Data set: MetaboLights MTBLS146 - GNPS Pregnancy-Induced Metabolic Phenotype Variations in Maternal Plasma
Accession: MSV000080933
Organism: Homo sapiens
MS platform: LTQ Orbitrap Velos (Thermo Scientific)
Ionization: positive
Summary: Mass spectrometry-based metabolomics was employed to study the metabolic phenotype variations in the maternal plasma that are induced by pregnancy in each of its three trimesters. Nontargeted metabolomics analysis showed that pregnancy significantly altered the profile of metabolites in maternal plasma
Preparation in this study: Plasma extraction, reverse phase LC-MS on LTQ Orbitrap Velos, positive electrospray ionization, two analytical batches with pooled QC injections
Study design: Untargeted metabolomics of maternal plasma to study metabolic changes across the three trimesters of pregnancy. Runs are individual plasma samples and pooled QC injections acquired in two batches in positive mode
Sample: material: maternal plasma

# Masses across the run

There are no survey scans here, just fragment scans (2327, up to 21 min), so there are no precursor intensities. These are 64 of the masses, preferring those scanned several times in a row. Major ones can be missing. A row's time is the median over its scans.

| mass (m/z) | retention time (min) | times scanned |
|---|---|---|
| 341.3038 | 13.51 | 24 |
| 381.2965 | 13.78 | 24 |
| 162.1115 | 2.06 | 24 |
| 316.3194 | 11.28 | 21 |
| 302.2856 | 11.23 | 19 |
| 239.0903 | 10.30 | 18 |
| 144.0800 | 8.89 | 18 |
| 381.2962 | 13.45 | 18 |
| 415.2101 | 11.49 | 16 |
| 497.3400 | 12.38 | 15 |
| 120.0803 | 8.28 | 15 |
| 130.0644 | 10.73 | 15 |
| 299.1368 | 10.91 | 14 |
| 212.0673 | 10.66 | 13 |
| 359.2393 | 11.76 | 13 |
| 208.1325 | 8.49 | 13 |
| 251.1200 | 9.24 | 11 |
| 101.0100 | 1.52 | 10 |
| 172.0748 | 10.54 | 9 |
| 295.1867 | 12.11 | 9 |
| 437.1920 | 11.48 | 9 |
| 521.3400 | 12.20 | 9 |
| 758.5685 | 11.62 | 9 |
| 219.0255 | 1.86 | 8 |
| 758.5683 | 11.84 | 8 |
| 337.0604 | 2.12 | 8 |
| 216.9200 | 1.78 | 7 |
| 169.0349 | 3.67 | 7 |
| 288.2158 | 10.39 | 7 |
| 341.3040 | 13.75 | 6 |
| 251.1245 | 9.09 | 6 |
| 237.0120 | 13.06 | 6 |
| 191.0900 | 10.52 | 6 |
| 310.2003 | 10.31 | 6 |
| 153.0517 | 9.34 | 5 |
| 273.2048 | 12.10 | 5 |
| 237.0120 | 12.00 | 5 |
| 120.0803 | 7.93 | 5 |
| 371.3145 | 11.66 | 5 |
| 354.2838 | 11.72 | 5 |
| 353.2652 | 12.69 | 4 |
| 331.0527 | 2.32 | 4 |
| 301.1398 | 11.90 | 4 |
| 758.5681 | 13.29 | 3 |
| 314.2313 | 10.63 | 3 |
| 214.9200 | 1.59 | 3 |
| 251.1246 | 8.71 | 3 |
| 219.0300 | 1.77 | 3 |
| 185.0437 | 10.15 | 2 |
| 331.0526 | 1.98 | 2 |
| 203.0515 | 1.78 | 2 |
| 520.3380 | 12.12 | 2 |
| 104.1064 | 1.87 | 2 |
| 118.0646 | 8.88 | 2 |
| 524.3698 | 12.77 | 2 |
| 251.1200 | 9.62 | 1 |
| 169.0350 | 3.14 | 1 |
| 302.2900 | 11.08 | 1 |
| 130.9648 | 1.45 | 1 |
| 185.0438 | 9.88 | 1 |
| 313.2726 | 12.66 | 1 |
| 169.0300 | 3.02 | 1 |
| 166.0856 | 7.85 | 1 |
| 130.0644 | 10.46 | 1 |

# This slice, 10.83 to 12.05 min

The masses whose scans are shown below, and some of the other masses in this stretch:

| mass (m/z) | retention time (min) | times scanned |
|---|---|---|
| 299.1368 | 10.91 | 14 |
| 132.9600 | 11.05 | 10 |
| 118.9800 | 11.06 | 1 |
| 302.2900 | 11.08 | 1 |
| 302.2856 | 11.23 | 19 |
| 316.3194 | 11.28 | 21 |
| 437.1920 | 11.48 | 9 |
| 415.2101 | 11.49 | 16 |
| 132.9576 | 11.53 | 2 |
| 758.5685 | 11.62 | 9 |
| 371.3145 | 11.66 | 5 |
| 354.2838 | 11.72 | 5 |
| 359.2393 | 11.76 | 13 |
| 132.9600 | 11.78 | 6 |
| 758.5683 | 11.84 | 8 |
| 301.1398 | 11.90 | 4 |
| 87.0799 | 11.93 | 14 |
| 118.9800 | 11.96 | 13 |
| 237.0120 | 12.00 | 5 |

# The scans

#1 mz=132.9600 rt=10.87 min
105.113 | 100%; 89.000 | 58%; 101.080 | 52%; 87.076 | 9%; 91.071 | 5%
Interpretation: Reads as inorganic or metal-containing ion. This scan alone may not settle the call. Estimated probability 0.78.

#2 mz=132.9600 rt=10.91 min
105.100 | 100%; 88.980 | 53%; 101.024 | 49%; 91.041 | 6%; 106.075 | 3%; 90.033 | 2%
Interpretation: Reads as inorganic or metal-containing ion. This scan alone may not settle the call. Estimated probability 0.78.

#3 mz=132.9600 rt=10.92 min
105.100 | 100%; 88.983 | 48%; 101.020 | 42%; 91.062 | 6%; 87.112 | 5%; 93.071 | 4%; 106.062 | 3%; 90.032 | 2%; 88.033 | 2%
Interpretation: Reads as inorganic or metal-containing ion. This scan alone may not settle the call. Estimated probability 0.78.

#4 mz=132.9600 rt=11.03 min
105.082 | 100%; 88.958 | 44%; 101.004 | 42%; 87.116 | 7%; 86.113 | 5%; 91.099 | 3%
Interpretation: Reads as inorganic or metal-containing ion. This scan alone may not settle the call. Estimated probability 0.78.

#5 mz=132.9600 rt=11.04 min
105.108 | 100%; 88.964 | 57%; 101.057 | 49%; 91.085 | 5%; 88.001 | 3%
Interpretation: Reads as inorganic or metal-containing ion. This scan alone may not settle the call. Estimated probability 0.78.

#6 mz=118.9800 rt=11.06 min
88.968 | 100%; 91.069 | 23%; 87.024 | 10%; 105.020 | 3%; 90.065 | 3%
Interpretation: Reads as inorganic or metal-containing ion. This scan alone may not settle the call. Estimated probability 0.78.

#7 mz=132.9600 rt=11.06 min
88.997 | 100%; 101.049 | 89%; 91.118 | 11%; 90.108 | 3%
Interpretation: Reads as inorganic or metal-containing ion. This scan alone may not settle the call. Estimated probability 0.78.

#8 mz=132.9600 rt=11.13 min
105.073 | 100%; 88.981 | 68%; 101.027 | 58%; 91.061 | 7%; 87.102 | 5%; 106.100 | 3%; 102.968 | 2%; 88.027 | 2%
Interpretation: Reads as inorganic or metal-containing ion. This scan alone may not settle the call. Estimated probability 0.78.

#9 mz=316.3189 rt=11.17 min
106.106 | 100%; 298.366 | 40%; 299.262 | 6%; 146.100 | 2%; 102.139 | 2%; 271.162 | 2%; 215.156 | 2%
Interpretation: Ion formula probably C19H42NO2+. This scan alone may not settle the call. Some main peaks are unassigned, so the spectrum may be mixed.

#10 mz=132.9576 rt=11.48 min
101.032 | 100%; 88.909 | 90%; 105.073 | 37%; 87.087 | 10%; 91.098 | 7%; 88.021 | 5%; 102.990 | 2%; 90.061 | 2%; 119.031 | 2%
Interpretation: Reads as inorganic or metal-containing ion. This scan alone may not settle the call. Estimated probability 0.71.

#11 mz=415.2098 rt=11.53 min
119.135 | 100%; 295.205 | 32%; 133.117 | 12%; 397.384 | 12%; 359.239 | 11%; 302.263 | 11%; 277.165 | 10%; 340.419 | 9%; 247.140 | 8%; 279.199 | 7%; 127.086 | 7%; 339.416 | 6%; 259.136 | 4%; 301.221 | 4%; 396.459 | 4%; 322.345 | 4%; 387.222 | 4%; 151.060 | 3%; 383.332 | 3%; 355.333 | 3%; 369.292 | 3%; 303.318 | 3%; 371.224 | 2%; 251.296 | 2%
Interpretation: Ion formula probably C24H31O6+. This scan alone may not settle the call. Some main peaks are unassigned, so the spectrum may be mixed.

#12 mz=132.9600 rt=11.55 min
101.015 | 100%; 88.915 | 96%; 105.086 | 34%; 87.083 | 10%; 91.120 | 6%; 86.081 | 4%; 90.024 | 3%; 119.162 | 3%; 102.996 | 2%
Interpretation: Reads as inorganic or metal-containing ion. This scan alone may not settle the call. Estimated probability 0.78.

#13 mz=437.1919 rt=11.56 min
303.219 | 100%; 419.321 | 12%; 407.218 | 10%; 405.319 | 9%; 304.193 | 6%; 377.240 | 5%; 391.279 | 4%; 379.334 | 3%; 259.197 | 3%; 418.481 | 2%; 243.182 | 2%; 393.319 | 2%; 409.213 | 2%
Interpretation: Ion formula probably C24H30NaO6+. This ion alone may not settle the call. Some main peaks are unassigned, so the spectrum may be mixed.

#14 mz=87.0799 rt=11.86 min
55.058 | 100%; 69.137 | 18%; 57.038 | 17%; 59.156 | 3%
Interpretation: The ion is C5H11O+. This scan alone may not settle the call. Some main peaks are unassigned, so the spectrum may be mixed.

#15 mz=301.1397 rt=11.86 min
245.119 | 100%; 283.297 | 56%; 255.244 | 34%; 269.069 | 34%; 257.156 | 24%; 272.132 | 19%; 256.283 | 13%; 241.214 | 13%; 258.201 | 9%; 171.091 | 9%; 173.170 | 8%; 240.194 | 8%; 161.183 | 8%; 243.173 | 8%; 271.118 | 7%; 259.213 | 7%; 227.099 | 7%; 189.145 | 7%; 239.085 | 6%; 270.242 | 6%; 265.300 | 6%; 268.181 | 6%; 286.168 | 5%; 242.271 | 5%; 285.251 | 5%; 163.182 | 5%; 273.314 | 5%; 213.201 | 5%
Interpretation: Ion formula probably C16H22NaO4+. This ion alone may not settle the call. Some main peaks are unassigned, so the spectrum may be mixed.

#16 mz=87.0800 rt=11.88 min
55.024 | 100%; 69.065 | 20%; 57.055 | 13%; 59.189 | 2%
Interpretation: The ion is C5H11O+. This scan alone may not settle the call. Some main peaks are unassigned, so the spectrum may be mixed.

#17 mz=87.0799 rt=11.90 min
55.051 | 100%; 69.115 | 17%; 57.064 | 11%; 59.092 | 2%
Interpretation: The ion is C5H11O+. This scan alone may not settle the call. Some main peaks are unassigned, so the spectrum may be mixed.

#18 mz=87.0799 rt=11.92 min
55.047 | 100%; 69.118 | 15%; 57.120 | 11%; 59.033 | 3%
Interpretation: Ion formula probably C5H11O+. This scan alone may not settle the call. Some main peaks are unassigned, so the spectrum may be mixed.

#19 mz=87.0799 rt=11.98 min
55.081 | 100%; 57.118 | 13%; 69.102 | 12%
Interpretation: The ion is C5H11O+. This scan alone may not settle the call. Some main peaks are unassigned, so the spectrum may be mixed.

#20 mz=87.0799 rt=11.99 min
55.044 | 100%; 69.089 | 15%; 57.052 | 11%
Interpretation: Ion formula probably C5H11O+. This scan alone may not settle the call. Some main peaks are unassigned, so the spectrum may be mixed.

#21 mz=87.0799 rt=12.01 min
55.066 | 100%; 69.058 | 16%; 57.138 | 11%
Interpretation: The ion is C5H11O+. This scan alone may not settle the call. Some main peaks are unassigned, so the spectrum may be mixed.

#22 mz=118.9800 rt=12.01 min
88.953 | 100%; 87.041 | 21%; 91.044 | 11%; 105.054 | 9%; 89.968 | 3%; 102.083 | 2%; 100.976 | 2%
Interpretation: Reads as inorganic or metal-containing ion. This scan alone may not settle the call. Estimated probability 0.78.

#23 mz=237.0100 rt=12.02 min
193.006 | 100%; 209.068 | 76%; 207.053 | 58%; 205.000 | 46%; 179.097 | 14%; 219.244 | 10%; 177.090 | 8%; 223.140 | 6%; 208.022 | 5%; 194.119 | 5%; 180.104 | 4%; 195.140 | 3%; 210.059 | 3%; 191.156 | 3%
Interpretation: Reads as inorganic or metal-containing ion. This scan alone may not settle the call. Estimated probability 0.67.

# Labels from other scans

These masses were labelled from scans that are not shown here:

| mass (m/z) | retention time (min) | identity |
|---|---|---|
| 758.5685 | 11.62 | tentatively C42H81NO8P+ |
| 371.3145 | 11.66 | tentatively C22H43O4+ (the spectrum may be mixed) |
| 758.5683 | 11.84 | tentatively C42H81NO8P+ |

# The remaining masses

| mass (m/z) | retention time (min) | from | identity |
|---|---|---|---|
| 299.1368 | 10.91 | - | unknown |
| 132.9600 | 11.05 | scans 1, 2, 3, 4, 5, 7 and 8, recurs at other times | probably an inorganic or metal-containing ion (perhaps background, or a peak's tail) |
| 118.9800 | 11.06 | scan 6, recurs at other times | probably an inorganic or metal-containing ion (perhaps background, or a peak's tail) |
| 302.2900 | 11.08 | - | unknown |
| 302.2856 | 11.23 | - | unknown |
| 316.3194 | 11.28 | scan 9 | tentatively C19H42NO2+ (the spectrum may be mixed) |
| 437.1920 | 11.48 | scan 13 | tentatively C24H30NaO6+ (the spectrum may be mixed) |
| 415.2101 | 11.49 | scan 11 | tentatively C24H31O6+ (the spectrum may be mixed) |
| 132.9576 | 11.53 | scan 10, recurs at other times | probably an inorganic or metal-containing ion (perhaps background, or a peak's tail) |
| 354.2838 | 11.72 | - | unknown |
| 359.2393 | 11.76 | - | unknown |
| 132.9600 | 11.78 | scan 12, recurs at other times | probably an inorganic or metal-containing ion (perhaps background, or a peak's tail) |
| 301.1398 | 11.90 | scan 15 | tentatively C16H22NaO4+ (the spectrum may be mixed) |
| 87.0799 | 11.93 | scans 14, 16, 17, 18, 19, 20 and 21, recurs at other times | probably C5H11O+ (the spectrum may be mixed) (perhaps background, or a peak's tail) |
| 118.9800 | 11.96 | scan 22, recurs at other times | probably an inorganic or metal-containing ion (perhaps background, or a peak's tail) |
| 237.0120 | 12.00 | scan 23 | probably an inorganic or metal-containing ion |